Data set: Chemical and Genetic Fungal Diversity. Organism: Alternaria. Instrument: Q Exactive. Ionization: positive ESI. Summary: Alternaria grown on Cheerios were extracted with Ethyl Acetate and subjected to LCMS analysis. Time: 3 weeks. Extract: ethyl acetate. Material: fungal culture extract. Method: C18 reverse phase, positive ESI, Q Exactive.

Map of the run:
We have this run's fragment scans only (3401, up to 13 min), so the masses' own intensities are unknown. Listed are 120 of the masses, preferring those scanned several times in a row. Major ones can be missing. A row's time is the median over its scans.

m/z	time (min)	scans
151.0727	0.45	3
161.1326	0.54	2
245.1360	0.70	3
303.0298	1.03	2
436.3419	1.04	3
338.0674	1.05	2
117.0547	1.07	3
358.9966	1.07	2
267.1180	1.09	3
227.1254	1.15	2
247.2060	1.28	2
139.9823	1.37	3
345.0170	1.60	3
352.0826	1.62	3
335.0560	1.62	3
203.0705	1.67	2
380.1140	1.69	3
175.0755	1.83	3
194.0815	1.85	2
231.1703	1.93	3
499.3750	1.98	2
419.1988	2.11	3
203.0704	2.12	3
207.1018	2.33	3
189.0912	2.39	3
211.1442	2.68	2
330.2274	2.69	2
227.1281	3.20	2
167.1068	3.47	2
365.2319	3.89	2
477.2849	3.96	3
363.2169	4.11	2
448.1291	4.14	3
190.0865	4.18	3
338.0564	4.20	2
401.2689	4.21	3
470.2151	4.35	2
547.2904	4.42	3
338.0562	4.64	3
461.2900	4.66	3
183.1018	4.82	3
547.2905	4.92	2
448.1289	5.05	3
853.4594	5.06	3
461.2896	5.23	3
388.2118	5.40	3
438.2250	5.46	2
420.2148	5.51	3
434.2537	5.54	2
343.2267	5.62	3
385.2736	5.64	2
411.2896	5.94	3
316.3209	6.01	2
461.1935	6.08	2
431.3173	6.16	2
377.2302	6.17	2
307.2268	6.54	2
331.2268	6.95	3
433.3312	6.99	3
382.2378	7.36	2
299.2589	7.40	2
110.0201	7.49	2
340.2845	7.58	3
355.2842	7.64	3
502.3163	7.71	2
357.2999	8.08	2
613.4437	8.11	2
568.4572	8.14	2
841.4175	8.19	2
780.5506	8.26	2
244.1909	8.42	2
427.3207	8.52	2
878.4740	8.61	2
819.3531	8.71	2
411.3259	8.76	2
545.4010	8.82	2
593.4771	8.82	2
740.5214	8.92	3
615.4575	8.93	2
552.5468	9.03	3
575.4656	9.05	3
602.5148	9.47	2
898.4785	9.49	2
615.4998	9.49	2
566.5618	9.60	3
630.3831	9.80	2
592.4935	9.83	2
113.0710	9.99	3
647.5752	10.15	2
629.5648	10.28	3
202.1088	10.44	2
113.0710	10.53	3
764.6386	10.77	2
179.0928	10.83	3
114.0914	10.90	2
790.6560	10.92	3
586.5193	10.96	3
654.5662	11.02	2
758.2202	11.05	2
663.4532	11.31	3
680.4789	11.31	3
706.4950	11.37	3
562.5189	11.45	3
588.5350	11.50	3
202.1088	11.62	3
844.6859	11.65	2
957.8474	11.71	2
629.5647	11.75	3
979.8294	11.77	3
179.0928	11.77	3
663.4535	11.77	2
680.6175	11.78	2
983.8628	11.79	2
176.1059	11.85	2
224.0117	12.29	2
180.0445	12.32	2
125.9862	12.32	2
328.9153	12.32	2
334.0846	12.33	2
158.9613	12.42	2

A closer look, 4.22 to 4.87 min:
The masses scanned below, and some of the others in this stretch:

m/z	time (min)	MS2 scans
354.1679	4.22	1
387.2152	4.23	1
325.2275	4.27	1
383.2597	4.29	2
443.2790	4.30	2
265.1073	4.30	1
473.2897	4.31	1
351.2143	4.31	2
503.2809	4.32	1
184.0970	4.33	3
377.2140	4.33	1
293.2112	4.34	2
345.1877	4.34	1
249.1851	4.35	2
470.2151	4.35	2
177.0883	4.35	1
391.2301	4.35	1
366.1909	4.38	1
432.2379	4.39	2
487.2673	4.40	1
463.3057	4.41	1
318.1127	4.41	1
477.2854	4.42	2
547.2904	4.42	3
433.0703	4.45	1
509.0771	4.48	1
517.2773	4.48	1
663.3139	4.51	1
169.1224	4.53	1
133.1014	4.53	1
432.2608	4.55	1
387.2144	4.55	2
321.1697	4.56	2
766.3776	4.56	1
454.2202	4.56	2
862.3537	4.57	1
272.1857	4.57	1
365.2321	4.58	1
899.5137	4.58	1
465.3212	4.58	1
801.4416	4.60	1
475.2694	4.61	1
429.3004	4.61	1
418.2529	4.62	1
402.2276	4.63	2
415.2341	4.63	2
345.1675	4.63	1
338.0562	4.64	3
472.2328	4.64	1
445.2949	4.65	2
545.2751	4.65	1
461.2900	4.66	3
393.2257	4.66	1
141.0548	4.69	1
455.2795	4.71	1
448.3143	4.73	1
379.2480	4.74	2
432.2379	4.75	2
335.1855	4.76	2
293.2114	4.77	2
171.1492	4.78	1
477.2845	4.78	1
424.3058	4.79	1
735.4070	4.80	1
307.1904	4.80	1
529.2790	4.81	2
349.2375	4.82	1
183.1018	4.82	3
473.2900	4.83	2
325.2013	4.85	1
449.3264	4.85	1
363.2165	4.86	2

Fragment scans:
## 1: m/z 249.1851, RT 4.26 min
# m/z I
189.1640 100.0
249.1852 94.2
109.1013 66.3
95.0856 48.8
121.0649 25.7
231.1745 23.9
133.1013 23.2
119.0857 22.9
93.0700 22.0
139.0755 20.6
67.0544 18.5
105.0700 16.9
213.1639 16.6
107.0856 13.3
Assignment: Assigned ions: 189.1640 C14H21+, 121.0649 C8H9O+, 109.1013 C8H13+, 95.0856 C7H11+. The ion is C16H25O2+. (p = 1.00)

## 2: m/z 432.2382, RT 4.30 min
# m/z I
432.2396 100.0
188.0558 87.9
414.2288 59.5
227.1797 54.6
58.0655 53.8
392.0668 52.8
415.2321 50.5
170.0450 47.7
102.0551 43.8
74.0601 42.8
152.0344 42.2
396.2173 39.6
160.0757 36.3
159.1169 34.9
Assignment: Likely formula C24H33NO6 ([M+H]+, ion C24H34NO6+). (p = 0.91)

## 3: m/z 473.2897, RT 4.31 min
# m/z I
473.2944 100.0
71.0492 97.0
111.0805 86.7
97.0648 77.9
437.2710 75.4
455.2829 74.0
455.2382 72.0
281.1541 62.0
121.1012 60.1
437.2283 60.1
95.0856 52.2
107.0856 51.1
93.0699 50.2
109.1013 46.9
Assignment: By mass alone: 111.0805 C7H11O+, 107.0856 C8H11+, 97.0648 C6H9O+, 95.0856 C7H11+, 71.0492 C4H7O+. Ranked ion formulas (unconfirmed): C28H41O6+ 0.85. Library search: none.

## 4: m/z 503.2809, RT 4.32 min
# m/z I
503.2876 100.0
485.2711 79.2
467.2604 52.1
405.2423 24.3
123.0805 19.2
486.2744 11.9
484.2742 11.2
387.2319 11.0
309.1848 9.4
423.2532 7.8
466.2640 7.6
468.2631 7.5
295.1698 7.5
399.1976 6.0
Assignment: Losses from the precursor: H2O to 485.2711, 2 H2O to 467.2604. By mass alone: 123.0805 C8H11O+. No formula scored well. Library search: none.

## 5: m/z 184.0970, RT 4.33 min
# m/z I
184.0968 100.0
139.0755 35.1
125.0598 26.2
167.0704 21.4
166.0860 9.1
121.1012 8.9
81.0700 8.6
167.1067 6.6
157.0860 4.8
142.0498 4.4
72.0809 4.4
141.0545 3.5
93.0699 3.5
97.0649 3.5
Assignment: The ion is C9H14NO3+. (p = 1.00)

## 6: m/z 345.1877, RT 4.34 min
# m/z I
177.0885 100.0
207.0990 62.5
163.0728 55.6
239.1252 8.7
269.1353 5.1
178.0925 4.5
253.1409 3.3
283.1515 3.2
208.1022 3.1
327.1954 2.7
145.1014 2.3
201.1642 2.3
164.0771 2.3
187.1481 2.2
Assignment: Tentative composition C13H25N6O5+. Another ion of the same compound would help confirm this. (p = 0.81)

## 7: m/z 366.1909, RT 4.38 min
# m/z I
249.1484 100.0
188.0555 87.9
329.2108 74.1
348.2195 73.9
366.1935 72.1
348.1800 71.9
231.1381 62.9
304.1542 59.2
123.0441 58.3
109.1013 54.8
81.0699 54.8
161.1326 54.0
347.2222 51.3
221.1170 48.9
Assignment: Losses from the precursor: H2O to 348.1800. By mass alone: 161.1326 C12H17+, 123.0441 C7H7O2+, 109.1013 C8H13+, 81.0699 C6H9+. No formula scored well. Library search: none.

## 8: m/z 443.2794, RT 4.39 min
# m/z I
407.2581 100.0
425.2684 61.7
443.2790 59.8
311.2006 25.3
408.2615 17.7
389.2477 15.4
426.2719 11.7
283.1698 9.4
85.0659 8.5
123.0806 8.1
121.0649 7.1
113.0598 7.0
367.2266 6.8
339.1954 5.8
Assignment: Fragment formulas: 425.2684 C27H37O4+, 407.2581 C27H35O3+, 311.2006 C21H27O2+. The ion is C27H39O5+. (p = 1.00)

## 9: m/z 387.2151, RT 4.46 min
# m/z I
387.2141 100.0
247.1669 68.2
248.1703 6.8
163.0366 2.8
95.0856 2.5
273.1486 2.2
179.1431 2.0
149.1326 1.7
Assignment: Likely formula C21H32O5 ([M+Na]+, ion C21H32NaO5+). (p = 0.97).
Possible structures for C21H32O5 [M+Na]+ (probability): Talarolutin B, CC1CC(=O)C2=C(O1)OC1(C)CCC3C(C)(C)C(O)CC(O)C3(C)C1C2 21%; Tricycloalternarene 6a, CC(CCC(O)C(C)(C)O)C1=CCC2(C)OC3=C(CC12)C(=O)CCC3O 11%; Tricycloalternarene E, CC(CO)CCCC(C)C1=CCC2(C)OC3=C(CC12O)C(=O)C(O)CC3 11%; Tricycloalternarene 6b, CC(CCC(O)C(C)(C)O)C1=CCC2(C)OC3=C(CC12)C(=O)C(O)CC3 8%; other 49%

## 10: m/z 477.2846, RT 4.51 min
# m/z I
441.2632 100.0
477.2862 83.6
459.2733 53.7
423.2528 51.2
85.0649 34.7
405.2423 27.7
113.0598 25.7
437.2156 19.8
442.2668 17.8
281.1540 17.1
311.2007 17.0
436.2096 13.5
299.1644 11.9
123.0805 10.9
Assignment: The ion is C27H41O7+. (p = 1.00)

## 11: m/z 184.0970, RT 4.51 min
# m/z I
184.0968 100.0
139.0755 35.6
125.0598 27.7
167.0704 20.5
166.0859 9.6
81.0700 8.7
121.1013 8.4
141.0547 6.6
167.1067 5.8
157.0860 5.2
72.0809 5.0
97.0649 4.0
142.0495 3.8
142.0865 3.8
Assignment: Fragment formulas: 139.0755 C8H11O2+, 125.0598 C7H9O2+. The ion is C9H14NO3+. (p = 1.00)

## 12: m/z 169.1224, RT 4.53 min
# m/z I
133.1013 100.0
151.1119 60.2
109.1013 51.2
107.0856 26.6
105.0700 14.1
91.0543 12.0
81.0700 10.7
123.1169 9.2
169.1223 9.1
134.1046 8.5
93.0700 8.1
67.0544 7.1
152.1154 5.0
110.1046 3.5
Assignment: The ion is C10H17O2+. (p = 1.00) Likely class: Lactones.

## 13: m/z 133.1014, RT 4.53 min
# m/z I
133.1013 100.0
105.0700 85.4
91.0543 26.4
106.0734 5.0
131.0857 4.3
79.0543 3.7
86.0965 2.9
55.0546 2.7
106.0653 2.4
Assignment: The ion is C10H13+. (p = 1.00)

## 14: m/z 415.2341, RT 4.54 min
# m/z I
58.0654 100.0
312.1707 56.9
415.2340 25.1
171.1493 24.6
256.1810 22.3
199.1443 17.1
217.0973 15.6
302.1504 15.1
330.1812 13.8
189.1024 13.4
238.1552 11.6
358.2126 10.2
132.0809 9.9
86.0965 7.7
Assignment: Assigned ions: 312.1707 C18H22N3O2+, 256.1810 C16H22N3+, 217.0973 C12H13N2O2+, 199.1443 C10H19N2O2+, 171.1493 C9H19N2O+, 58.0654 C3H8N+. Tentoxin, C22H30N4O4, [M+H]+, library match (level 2). SMILES CC(C)CC1NC(=O)C(C)N(C)C(=O)CNC(=O)C(=Cc2ccccc2)N(C)C1=O Stereochemistry is not determined.

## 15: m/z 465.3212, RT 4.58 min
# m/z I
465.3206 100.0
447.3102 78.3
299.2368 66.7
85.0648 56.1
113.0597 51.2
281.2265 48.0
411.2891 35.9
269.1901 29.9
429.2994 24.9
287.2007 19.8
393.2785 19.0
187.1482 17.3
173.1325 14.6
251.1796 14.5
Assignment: Fragment formulas: 447.3102 C27H43O5+, 299.2368 C21H31O+. The ion is C27H45O6+. (p = 1.00)

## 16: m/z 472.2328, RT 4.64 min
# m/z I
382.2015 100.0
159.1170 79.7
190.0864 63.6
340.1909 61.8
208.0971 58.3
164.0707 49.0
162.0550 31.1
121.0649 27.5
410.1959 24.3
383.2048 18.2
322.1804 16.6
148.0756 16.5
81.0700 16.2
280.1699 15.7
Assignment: Peaks explained: 382.2015 C23H28NO4+, 190.0864 C11H12NO2+, 159.1170 C12H15+. The ion is C26H34NO7+. (p = 0.93)

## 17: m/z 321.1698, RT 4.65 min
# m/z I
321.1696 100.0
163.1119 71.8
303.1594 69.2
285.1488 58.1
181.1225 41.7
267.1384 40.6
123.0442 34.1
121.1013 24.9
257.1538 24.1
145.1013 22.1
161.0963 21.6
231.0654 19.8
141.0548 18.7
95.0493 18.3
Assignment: Fragment formulas: 303.1594 C18H23O4+, 163.1119 C11H15O+. Likely formula C18H24O5 ([M+H]+, ion C18H25O5+). (p = 0.97).
Possible structures for C18H24O5 [M+H]+ (probability): CC12CCC3C(CCC4(O)C(O)C(=O)C=CC34O)C1CCC2=O 4%; Tricycloalternarene L, CC(CCC(=O)O)C1=CCC2(C)OC3=C(CC12)C(=O)CCC3O 3%; Tricycloalternarene a, CC(CCC(=O)O)C1=CCC2(C)OC3=C(CC12)C(=O)C(O)CC3 3%; other 90%

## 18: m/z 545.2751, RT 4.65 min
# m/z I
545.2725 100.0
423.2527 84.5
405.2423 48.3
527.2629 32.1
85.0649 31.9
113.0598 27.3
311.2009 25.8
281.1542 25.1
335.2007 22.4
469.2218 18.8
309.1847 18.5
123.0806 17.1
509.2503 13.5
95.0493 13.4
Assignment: The ion is C30H41O9+. (p = 0.95)

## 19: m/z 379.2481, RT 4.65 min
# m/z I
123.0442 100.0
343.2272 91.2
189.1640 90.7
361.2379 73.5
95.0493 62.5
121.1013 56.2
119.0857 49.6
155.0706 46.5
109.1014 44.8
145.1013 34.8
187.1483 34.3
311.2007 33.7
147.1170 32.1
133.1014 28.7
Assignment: Assigned ions: 343.2272 C22H31O3+, 123.0442 C7H7O2+. The ion is C22H35O5+. (p = 1.00)

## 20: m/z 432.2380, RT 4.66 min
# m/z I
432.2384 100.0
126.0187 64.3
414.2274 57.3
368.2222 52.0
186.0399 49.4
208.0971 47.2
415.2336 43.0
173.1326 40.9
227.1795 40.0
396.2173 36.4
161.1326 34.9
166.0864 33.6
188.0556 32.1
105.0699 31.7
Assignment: Likely formula C24H33NO6 ([M+H]+, ion C24H34NO6+). (p = 0.96)

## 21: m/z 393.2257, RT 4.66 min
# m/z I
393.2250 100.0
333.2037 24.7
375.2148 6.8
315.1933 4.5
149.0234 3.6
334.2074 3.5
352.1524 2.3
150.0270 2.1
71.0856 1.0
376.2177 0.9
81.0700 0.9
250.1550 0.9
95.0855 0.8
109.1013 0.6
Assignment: Likely formula C20H34O6 ([M+Na]+, ion C20H34NaO6+). (p = 0.98)

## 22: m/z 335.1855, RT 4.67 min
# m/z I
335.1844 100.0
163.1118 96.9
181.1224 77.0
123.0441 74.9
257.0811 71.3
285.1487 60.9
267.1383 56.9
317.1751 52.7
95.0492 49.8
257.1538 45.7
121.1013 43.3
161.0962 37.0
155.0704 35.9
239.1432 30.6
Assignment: The ion is C19H27O5+. (p = 1.00)

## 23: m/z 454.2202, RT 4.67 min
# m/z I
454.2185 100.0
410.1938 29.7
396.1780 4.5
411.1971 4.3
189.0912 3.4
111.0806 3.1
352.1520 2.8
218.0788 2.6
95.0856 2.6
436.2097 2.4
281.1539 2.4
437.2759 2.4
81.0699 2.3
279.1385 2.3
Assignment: Likely formula C24H33NO6 ([M+Na]+, ion C24H33NNaO6+). (p = 0.92)

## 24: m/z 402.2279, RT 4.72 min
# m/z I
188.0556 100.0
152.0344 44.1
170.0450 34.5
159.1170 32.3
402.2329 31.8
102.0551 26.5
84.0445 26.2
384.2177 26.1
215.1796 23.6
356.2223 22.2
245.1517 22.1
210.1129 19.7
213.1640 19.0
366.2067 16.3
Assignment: The ion is C23H32NO5+. (p = 1.00)

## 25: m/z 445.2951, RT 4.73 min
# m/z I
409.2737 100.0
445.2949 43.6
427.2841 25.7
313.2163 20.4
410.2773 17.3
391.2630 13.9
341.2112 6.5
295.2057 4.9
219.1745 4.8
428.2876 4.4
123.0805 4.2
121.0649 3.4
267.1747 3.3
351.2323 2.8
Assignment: Likely formula C27H40O5 ([M+H]+, ion C27H41O5+). (p = 0.93)

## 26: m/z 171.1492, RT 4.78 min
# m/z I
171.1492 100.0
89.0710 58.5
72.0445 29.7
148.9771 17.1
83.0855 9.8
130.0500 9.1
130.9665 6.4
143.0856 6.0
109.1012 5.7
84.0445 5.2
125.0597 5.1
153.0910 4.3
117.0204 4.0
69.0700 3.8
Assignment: Fragment formulas: 89.0710 C3H9N2O+, 83.0855 C6H11+, 72.0445 C3H6NO+. [M+H]+ of C9H18N2O; best candidate, uncertain: 3-Cyclohexyl-1,1-dimethylurea, CN(C)C(=O)NC1CCCCC1. (p = 0.51).
Possible structures for C9H18N2O [M+H]+ (probability): 3-Cyclohexyl-1,1-dimethylurea, CN(C)C(=O)NC1CCCCC1 51%; other 49%

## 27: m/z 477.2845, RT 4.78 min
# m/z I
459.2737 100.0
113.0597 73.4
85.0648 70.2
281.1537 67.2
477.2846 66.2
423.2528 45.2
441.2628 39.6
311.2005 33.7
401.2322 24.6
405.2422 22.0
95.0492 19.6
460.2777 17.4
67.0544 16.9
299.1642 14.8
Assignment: The ion is C27H41O7+. (p = 0.99)

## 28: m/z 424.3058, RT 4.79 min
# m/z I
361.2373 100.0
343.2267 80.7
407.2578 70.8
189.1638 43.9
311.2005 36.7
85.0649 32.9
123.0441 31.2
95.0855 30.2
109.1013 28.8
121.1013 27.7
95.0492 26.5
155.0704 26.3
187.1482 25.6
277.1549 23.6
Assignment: Likely formula C24H38O5 ([M+NH4]+, ion C24H42NO5+). (p = 0.81)

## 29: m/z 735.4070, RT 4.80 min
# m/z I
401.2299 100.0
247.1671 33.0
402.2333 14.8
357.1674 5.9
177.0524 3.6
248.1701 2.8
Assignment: Tentative composition C41H60NaO10+. Another ion of the same compound would help confirm this. (p = 0.73)

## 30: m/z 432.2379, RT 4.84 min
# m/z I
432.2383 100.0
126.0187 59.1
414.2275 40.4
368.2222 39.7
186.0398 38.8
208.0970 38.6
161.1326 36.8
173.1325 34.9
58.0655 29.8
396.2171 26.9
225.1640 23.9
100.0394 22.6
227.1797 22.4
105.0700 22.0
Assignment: Assigned ions: 414.2275 C24H32NO5+, 368.2222 C23H30NO3+, 126.0187 C5H4NO3+. Likely formula C24H33NO6 ([M+H]+, ion C24H34NO6+). (p = 0.94)

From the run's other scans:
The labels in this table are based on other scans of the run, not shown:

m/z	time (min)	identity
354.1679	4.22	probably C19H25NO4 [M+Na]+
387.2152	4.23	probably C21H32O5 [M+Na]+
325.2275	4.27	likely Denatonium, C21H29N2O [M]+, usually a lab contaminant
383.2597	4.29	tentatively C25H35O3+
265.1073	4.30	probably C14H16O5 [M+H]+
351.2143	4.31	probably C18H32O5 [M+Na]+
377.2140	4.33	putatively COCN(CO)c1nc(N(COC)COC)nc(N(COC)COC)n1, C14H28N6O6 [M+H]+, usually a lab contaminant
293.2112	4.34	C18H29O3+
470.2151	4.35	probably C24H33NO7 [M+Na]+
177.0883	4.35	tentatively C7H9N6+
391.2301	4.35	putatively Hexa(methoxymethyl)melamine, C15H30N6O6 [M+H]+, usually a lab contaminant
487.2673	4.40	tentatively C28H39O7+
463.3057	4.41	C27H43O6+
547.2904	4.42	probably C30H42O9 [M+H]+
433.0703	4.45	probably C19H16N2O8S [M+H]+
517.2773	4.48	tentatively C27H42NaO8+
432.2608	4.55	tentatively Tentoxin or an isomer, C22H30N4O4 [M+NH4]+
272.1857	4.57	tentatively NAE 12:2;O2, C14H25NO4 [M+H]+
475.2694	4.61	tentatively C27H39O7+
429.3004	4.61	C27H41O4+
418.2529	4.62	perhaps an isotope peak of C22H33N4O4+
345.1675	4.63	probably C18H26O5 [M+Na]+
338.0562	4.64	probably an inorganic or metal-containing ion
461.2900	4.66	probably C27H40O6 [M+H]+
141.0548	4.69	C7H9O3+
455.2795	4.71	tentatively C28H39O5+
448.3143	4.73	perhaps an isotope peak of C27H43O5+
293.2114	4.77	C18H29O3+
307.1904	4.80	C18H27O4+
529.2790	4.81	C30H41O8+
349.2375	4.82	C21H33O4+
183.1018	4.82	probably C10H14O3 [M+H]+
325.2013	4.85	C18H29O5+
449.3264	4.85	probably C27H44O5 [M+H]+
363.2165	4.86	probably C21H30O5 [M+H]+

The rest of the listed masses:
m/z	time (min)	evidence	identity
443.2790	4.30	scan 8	C27H39O5+
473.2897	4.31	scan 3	unlabelled
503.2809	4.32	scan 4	unlabelled
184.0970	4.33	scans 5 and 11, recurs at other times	C9H14NO3+ (perhaps background, or a peak's tail)
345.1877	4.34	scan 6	tentatively C13H25N6O5+
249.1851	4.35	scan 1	C16H25O2+
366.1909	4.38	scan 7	unlabelled
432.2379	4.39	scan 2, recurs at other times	probably C24H33NO6 [M+H]+ (perhaps background, or a peak's tail)
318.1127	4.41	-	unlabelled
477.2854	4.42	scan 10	C27H41O7+
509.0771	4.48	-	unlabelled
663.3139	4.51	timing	probably [2M+Na]+ of the molecule that gives 321.1697 (C18H24O5)
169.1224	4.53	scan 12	C10H17O2+
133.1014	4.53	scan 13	C10H13+
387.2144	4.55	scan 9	probably C21H32O5 [M+Na]+
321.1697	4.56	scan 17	probably C18H24O5 [M+H]+
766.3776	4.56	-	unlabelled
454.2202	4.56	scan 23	probably C24H33NO6 [M+Na]+
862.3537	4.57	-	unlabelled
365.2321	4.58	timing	probably [M+H]+ of the molecule that gives 387.2144 (C21H32O5)
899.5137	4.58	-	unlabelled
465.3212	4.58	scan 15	C27H45O6+
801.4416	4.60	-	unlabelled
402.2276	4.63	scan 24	C23H32NO5+
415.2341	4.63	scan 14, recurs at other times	putatively Tentoxin or an isomer, C22H30N4O4 [M+H]+ (perhaps background, or a peak's tail)
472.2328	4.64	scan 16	C26H34NO7+
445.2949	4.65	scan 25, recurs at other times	probably C27H40O5 [M+H]+ (perhaps background, or a peak's tail)
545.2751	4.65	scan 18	C30H41O9+
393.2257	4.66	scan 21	probably C20H34O6 [M+Na]+
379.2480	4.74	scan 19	C22H35O5+
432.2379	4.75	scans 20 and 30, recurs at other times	probably C24H33NO6 [M+H]+ (perhaps background, or a peak's tail)
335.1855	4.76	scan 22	C19H27O5+
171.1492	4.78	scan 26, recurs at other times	tentatively 3-Cyclohexyl-1,1-dimethylurea, C9H18N2O [M+H]+ (perhaps background, or a peak's tail)
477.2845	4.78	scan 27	C27H41O7+
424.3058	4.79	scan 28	probably C24H38O5 [M+NH4]+
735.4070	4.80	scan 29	tentatively C41H60NaO10+
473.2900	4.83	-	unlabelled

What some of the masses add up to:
- At 4.55 min, 2 masses probably come from one molecule, C21H32O5: 387.2144 [M+Na]+ and 365.2321 [M+H]+.
- At 4.56 min, 2 masses probably come from one molecule, C18H24O5: 321.1697 [M+H]+ and 663.3139 [2M+Na]+.